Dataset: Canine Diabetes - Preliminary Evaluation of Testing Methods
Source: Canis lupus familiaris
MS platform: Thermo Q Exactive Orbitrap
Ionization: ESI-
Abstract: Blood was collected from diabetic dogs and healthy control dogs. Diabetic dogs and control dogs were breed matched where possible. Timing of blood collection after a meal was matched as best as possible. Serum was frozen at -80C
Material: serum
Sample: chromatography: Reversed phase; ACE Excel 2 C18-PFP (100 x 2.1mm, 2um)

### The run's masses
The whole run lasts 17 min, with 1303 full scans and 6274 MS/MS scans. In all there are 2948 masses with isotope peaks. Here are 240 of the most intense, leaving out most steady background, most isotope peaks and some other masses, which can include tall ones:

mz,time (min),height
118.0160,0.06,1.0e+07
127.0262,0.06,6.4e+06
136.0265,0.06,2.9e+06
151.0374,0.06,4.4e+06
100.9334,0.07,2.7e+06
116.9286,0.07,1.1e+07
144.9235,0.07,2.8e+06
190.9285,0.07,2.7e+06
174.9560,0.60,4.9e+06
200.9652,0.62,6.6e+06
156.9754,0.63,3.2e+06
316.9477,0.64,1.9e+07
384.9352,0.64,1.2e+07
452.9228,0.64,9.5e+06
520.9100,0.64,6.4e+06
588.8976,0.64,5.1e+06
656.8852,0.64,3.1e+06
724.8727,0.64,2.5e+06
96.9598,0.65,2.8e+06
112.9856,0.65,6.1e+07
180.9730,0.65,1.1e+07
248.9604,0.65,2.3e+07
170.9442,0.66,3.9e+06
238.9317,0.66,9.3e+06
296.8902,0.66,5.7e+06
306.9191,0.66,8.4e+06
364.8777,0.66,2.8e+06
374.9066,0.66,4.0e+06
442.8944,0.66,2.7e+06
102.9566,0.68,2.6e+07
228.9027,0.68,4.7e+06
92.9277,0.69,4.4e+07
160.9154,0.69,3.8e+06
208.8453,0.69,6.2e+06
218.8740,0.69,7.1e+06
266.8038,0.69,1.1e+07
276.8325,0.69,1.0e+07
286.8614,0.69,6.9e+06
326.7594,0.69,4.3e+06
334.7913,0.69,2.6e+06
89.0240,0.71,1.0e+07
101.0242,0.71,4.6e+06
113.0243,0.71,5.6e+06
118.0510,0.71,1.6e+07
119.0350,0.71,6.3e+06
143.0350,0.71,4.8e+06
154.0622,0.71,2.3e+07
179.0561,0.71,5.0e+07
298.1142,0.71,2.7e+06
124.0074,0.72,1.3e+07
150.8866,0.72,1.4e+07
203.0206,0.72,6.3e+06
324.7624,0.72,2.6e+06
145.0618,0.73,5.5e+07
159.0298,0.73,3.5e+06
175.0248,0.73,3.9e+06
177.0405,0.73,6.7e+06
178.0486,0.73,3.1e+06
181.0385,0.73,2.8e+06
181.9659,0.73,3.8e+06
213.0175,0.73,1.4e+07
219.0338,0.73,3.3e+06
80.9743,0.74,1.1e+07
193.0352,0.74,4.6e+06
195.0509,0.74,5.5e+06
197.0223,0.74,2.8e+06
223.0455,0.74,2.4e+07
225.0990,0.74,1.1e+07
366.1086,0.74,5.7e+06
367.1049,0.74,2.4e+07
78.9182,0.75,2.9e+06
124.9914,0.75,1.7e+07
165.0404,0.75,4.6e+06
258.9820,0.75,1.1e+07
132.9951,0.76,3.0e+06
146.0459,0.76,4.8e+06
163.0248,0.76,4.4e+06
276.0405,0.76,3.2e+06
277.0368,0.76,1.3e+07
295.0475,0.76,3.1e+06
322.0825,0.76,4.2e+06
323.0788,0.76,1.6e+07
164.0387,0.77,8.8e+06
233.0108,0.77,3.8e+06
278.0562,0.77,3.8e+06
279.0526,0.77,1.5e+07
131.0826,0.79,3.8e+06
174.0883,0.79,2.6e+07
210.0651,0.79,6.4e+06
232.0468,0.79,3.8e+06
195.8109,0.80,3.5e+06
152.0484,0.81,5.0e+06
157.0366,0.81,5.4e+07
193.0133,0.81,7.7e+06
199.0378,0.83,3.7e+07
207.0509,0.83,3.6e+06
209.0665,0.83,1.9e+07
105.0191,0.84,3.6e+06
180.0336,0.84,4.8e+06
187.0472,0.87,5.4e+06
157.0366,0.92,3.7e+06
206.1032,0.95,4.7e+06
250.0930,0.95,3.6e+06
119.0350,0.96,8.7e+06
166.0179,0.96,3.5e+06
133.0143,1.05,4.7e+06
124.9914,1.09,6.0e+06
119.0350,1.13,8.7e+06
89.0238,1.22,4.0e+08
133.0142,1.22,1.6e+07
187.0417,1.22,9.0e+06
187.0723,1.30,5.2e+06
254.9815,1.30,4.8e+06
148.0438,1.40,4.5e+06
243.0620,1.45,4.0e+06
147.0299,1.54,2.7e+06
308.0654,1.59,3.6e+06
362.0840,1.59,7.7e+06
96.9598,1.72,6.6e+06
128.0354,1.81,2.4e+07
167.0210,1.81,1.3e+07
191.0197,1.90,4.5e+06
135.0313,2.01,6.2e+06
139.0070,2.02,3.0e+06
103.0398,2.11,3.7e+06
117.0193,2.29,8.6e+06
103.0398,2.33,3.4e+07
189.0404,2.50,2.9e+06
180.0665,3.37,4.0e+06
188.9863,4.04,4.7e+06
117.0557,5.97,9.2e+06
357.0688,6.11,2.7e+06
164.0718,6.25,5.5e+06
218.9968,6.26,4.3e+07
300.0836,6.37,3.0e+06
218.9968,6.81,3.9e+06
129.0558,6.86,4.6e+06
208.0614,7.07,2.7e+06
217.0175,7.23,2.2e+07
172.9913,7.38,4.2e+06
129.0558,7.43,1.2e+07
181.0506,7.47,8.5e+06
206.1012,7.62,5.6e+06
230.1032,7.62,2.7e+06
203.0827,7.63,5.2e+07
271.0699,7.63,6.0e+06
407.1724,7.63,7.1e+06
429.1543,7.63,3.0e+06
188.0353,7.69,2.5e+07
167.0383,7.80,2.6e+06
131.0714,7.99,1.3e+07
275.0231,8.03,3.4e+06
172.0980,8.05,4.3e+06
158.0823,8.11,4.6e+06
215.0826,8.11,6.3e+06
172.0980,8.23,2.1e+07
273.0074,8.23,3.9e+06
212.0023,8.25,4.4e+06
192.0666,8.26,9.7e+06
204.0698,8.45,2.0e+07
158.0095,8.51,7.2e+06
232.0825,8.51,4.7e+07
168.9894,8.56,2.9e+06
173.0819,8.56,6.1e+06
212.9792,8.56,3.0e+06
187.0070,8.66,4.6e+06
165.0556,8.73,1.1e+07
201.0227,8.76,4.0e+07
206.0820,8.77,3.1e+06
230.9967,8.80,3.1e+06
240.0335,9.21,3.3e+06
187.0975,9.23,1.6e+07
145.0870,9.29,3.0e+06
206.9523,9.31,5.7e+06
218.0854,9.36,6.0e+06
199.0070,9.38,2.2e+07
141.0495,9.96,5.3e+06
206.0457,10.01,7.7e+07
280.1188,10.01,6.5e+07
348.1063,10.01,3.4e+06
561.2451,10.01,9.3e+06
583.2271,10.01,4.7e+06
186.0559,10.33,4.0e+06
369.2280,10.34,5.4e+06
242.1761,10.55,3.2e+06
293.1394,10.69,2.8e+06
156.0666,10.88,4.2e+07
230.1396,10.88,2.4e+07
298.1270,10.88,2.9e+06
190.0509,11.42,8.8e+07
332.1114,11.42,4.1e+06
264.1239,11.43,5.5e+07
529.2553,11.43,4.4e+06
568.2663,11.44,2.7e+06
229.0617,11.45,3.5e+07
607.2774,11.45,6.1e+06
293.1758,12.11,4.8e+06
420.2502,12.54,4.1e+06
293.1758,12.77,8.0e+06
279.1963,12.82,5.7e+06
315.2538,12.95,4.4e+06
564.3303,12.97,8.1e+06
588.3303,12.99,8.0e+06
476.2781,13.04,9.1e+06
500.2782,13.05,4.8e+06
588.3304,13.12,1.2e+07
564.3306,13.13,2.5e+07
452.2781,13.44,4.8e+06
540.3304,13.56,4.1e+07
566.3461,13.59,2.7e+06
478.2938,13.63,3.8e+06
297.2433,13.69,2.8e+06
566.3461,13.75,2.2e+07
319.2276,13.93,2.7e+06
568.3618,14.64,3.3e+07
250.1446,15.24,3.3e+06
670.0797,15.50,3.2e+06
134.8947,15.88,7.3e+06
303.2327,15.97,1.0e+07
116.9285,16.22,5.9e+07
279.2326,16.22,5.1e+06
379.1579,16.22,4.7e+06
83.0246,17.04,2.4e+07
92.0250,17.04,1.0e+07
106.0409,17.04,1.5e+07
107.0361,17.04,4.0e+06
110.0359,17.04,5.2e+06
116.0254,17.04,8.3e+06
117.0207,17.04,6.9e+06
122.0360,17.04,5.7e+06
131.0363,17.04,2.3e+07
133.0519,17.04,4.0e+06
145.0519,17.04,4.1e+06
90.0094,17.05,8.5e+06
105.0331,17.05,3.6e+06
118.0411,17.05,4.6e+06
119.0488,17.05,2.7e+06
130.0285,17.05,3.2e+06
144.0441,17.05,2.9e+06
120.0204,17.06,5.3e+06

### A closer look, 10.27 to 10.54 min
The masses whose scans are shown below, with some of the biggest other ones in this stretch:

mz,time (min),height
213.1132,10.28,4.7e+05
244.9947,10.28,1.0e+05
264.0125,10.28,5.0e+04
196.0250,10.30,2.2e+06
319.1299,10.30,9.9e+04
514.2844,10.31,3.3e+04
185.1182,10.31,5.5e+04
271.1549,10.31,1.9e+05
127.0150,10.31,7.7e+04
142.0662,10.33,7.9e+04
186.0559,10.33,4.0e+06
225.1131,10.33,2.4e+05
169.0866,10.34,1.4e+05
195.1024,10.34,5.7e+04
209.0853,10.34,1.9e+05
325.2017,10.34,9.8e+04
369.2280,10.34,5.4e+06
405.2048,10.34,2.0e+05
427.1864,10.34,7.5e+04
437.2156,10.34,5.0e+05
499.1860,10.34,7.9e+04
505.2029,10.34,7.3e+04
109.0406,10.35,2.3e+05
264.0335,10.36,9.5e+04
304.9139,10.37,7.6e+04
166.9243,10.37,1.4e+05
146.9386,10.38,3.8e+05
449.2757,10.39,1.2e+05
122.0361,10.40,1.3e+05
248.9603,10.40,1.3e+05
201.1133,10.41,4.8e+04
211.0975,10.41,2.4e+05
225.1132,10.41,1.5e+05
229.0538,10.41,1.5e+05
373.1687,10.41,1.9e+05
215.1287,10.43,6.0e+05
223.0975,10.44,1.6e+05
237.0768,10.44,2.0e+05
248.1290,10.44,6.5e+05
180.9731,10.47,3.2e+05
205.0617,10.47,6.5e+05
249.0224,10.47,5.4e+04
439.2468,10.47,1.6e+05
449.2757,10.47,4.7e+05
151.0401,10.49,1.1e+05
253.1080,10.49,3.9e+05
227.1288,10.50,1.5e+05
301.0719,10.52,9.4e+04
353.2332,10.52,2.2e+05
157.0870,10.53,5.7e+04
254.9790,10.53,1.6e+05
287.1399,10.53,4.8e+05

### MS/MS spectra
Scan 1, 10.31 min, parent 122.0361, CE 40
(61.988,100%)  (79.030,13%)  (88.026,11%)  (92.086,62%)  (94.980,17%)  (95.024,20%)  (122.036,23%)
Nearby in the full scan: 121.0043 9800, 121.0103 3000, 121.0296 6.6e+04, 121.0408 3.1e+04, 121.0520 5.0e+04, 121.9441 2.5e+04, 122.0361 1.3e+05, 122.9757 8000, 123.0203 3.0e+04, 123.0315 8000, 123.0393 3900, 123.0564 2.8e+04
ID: Ion formula probably C5H4N3O-. Possibly formed in the source. Some main peaks are unassigned, so the spectrum may be mixed.

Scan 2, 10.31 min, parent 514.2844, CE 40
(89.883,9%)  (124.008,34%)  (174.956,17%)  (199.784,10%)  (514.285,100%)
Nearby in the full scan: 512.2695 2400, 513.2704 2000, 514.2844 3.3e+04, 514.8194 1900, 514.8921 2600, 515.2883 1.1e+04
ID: Ion formula probably C26H44NO7S-.

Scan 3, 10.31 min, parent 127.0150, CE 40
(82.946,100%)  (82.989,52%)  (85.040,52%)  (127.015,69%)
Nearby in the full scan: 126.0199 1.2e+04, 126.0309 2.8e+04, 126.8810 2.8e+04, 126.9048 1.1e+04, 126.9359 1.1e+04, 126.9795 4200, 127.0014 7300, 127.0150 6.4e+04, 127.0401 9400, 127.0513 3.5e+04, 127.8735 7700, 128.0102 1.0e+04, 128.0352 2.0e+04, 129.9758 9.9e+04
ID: Ion formula probably C4H3N2O3-. This scan alone may not settle the call. The spectrum may be mixed.

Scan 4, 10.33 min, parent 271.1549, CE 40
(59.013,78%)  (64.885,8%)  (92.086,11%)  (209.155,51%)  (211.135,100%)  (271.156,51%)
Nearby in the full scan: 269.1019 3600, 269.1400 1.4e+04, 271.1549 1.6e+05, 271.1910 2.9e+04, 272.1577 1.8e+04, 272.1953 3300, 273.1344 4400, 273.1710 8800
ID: Composition C14H23O5-; not identified further. Confidence 1.00.
Peaks:
- m/z 59.013 C2H3O2-
- m/z 209.155 C13H21O2- loss of CH2O3
- m/z 211.135 C12H19O3- loss of C2H4O2
- m/z 271.156 precursor

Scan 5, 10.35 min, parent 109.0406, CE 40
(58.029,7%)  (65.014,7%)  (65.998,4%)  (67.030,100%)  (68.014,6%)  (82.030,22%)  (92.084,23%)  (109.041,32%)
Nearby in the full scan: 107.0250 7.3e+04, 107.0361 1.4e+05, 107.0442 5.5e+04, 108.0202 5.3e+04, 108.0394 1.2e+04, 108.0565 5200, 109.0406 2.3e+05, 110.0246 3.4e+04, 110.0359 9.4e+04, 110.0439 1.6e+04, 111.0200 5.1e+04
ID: Likely formula C5H6N2O ([M-H]-, ion C5H5N2O-). Confidence 0.99.
Possible structures for C5H6N2O [M-H]- (probability):
- N-[(Z)-2-cyanoethenyl]acetamide, CC(=O)NC=CC#N: 0.43
- N-(1-cyanoethenyl)acetamide, C=C(C#N)NC(C)=O: 0.08
- not listed: 0.49
Peaks:
- m/z 65.014 C3HN2- loss of C2H4O
- m/z 65.998 C3NO- loss of C2H5N
- m/z 67.030 C3H3N2- loss of C2H2O
- m/z 68.014 C3H2NO- loss of C2H3N
- m/z 82.030 C4H4NO- loss of HCN
- m/z 109.041 precursor

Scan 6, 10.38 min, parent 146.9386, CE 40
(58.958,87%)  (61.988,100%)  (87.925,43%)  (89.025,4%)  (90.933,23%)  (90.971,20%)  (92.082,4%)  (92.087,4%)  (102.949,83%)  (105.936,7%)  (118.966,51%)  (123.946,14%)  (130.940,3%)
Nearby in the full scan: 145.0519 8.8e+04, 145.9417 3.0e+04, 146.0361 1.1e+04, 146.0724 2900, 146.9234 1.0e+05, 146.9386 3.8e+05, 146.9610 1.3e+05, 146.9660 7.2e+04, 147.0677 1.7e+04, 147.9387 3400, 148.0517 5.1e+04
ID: Likely inorganic or metal-containing ion. Confidence 0.80.

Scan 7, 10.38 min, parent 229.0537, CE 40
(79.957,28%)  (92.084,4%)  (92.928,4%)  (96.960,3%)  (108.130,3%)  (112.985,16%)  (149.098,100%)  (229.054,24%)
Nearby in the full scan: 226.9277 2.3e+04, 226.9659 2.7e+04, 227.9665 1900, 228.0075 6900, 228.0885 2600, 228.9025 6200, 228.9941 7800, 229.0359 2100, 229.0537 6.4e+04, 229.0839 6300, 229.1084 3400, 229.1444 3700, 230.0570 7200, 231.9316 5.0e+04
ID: Likely formula C10H14O4S ([M-H]-, ion C10H13O4S-). Confidence 0.99.
Possible structures for C10H14O4S [M-H]- (probability):
- thymol sulfate, Cc1ccc(C(C)C)c(OS(=O)(=O)O)c1: 0.07
- (2-methyl-5-propan-2-ylphenyl) hydrogen sulfate, Cc1ccc(C(C)C)cc1OS(=O)(=O)O: 0.04
- not listed: 0.89
Peaks:
- m/z 149.098 C10H13O- loss of SO3
- m/z 229.054 precursor

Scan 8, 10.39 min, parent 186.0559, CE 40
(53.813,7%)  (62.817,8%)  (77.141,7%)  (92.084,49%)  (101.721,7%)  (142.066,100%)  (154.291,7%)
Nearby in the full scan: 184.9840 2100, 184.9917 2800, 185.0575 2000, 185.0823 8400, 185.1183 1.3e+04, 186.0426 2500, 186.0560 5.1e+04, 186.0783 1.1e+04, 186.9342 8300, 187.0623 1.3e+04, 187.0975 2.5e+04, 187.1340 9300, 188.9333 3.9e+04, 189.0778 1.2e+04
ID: Likely formula C11H9NO2 ([M-H]-, ion C11H8NO2-). This scan alone may not settle the call. Confidence 0.91.
Possible structures for C11H9NO2 [M-H]- (probability):
- 3-amino-2-naphthoic acid, Nc1cc2ccccc2cc1C(=O)O: 0.26
- Indoleacrylic acid, O=C(O)C=Cc1c[nH]c2ccccc12: 0.04
- not listed: 0.70
Peaks:
- m/z 142.066 C10H8N- loss of CO2

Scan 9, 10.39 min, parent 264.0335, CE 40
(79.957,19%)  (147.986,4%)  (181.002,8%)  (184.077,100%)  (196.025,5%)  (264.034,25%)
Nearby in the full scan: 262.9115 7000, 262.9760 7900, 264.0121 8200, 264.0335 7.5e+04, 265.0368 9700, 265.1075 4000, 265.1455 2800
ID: Likely formula C12H11NO4S ([M-H]-, ion C12H10NO4S-). Confidence 1.00. Likely class: Organic sulfuric acids and derivatives.
Peaks:
- m/z 184.077 C12H10NO- loss of SO3
- m/z 264.034 precursor

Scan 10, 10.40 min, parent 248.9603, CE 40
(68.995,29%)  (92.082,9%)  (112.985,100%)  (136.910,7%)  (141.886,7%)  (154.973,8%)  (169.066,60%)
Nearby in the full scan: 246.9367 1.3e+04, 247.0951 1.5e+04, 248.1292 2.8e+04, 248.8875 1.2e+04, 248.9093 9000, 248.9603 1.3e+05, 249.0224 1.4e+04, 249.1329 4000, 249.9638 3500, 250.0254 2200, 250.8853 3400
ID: Likely inorganic or metal-containing ion. This scan alone may not settle the call. Confidence 0.78.

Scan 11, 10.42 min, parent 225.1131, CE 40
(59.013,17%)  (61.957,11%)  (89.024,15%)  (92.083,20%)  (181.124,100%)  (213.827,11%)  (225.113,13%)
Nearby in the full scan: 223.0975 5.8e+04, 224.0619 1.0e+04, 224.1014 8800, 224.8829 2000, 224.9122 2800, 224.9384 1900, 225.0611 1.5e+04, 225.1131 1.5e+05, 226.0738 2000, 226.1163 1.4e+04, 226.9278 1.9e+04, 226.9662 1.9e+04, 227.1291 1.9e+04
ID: Composition C12H17O4-; not identified further. Confidence 1.00.
Peaks:
- m/z 59.013 C2H3O2-
- m/z 89.024 C3H5O3-
- m/z 181.124 C11H17O2- loss of CO2
- m/z 225.113 precursor

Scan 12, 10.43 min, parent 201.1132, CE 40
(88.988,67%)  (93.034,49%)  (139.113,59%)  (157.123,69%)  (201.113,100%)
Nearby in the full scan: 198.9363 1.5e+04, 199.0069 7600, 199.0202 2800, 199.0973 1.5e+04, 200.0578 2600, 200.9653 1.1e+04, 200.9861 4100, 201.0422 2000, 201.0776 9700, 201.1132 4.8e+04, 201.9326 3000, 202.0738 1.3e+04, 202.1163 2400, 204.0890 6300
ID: Composition C10H17O4-; not identified further. Confidence 0.99.
Peaks:
- m/z 88.988 C2HO4-
- m/z 93.034 C6H5O-
- m/z 139.113 C9H15O- loss of CH2O3
- m/z 157.123 C9H17O2- loss of CO2
- m/z 201.113 precursor

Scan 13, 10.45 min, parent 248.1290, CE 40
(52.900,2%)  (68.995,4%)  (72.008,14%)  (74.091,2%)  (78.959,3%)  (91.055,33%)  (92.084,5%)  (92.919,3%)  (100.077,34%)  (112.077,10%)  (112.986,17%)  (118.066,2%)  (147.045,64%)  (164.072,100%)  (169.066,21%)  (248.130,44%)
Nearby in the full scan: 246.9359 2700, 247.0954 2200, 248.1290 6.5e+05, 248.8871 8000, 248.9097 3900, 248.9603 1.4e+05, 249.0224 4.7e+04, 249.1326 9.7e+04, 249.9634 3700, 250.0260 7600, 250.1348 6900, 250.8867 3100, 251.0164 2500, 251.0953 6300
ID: Formula C14H19NO3, ion [M-H]-. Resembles 2-pentanamido-3-phenylpropanoic acid (CCCCC(=O)NC(Cc1ccccc1)C(=O)O) but not peak for peak; possibly an isomer.
Peaks:
- m/z 72.008 C2H2NO2-
- m/z 91.055 C7H7-
- m/z 100.077 C5H10NO-
- m/z 112.077 C6H10NO-
- m/z 147.045 C9H7O2-
- m/z 164.072 C9H10NO2- loss of C5H8O
- m/z 248.130 precursor

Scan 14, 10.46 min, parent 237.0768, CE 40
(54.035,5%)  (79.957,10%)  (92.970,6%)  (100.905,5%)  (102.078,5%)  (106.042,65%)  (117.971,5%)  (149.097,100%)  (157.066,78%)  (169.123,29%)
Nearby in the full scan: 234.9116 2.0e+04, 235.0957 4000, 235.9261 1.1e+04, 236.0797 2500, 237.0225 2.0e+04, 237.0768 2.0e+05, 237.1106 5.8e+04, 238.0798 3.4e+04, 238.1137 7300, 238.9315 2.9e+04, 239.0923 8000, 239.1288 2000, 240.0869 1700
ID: Composition C12H13O5-; not identified further. Confidence 0.97.
Peaks:
- m/z 106.042 C7H6O-•
- m/z 149.097 C10H13O- loss of C2O4
- m/z 157.066 C11H9O- loss of CH4O4

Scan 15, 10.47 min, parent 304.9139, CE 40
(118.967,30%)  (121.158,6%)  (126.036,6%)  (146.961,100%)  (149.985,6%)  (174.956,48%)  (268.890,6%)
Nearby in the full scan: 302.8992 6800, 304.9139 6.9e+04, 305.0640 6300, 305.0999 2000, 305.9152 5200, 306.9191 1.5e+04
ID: Likely inorganic or metal-containing ion. Confidence 0.80.

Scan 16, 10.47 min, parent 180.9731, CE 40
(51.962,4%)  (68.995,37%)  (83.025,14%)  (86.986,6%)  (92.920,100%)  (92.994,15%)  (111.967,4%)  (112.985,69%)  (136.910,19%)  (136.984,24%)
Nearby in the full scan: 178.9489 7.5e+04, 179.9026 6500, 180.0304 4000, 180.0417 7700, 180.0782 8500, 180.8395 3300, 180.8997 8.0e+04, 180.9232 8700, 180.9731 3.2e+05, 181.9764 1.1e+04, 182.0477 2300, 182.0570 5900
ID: Composition C3HF3NaO4-; not identified further. Another ion of the same compound would help confirm this. Confidence 0.92.
Peaks:
- m/z 68.995 CF3-
- m/z 86.986 CHFNaO2- loss of C2F2O2
- m/z 112.985 C2F3O2- loss of CHNaO2
- m/z 136.984 C2HF3NaO2- loss of CO2

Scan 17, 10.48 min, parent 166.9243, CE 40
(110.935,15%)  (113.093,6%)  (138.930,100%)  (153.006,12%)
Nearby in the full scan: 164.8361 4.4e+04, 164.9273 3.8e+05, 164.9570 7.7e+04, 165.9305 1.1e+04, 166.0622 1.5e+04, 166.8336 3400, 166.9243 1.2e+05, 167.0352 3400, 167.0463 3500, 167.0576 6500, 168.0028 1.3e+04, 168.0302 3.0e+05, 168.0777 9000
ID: Likely inorganic or metal-containing ion. Confidence 0.65.

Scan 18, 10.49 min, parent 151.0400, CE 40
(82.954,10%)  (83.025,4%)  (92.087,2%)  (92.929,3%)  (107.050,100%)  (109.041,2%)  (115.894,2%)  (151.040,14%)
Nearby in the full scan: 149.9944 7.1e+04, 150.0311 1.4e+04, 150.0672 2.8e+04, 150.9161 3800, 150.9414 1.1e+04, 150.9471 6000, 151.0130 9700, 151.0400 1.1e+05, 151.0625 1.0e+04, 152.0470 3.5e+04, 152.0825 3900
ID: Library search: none. Candidate ion formulas, none certain: C8H7O3-, score 0.94. The first would be C8H8O3 as [M-H]-. Precursor loses CO2 to 107.050.

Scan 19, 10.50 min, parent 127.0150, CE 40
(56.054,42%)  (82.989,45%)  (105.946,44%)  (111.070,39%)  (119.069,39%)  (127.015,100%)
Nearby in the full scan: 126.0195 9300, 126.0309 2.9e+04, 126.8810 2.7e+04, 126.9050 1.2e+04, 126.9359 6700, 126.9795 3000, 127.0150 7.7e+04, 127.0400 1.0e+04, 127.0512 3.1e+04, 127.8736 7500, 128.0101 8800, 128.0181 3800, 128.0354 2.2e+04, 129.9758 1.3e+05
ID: Ion formula probably C4H3N2O3-. The spectrum may be mixed.

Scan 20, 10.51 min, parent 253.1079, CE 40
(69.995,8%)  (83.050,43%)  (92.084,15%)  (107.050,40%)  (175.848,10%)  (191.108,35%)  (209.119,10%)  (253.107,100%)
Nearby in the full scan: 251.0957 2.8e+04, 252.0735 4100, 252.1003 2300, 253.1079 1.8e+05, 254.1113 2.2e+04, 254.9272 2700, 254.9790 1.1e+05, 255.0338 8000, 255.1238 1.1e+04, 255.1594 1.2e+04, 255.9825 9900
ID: Likely formula C13H18O5 ([M-H]-, ion C13H17O5-). Confidence 0.94.
Peaks:
- m/z 83.050 C5H7O-
- m/z 107.050 C7H7O-
- m/z 191.108 C12H15O2- loss of CH2O3
- m/z 209.119 C12H17O3- loss of CO2
- m/z 253.107 precursor

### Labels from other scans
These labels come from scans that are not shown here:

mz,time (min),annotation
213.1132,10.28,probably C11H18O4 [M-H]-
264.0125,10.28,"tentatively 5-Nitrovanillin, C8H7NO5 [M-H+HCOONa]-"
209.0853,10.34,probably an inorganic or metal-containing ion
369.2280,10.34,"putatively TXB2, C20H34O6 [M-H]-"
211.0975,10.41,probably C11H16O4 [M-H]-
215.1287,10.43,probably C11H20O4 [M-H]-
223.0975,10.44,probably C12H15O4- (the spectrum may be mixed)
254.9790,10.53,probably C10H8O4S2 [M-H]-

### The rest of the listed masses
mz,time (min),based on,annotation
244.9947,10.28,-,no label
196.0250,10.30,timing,probably [M-H]- of the molecule that gives 264.0125 (tentatively 5-Nitrovanillin)
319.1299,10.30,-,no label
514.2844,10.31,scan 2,tentatively C26H44NO7S-
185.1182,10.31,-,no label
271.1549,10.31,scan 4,C14H23O5-
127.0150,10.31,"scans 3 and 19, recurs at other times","tentatively C4H3N2O3- (the spectrum may be mixed) (perhaps background, or a peak's tail)"
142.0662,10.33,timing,probably an in-source fragment of the molecule that gives 186.0559 (C11H9NO2)
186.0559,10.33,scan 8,probably C11H9NO2 [M-H]-
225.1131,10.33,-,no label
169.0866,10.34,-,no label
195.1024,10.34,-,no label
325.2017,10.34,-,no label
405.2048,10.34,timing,probably [M+Cl]- of the molecule that gives 369.2280 (putatively TXB2)
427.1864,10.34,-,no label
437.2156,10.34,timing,probably [M-H+HCOONa]- of the molecule that gives 369.2280 (putatively TXB2)
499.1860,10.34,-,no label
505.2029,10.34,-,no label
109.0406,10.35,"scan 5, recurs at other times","probably C5H6N2O [M-H]- (perhaps background, or a peak's tail)"
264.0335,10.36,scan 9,probably C12H11NO4S [M-H]-
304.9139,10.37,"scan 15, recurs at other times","probably an inorganic or metal-containing ion (perhaps background, or a peak's tail)"
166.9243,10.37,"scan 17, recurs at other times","probably an inorganic or metal-containing ion (perhaps background, or a peak's tail)"
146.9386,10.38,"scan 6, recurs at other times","probably an inorganic or metal-containing ion (perhaps background, or a peak's tail)"
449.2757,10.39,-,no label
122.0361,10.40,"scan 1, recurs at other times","tentatively C5H4N3O- (the spectrum may be mixed) (perhaps background, or a peak's tail)"
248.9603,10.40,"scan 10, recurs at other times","probably an inorganic or metal-containing ion (perhaps background, or a peak's tail)"
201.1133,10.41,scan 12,C10H17O4-
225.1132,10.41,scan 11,C12H17O4-
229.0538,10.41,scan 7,probably C10H14O4S [M-H]-
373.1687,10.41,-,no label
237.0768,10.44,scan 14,C12H13O5-
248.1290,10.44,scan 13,"tentatively 2-pentanamido-3-phenylpropanoic acid or an isomer, C14H19NO3 [M-H]-"
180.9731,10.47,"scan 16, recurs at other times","probably C3HF3NaO4- (perhaps background, or a peak's tail)"
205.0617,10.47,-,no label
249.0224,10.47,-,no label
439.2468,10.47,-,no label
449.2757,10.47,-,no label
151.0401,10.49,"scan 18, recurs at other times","no label (perhaps background, or a peak's tail)"
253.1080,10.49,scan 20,probably C13H18O5 [M-H]-
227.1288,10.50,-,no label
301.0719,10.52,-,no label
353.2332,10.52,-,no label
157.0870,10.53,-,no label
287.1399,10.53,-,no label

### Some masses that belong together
- At 10.28 min, 2 masses probably come from one molecule, tentatively 5-Nitrovanillin (C8H7NO5): 264.0125 [M-H+HCOONa]- and 196.0250 [M-H]-.
- At 10.33 min, 2 masses probably come from one molecule, C11H9NO2: 186.0559 [M-H]- and 142.0662 fragment.
- At 10.34 min, 3 masses probably come from one molecule, putatively TXB2 (C20H34O6): 369.2280 [M-H]-, 405.2048 [M+Cl]- and 437.2156 [M-H+HCOONa]-.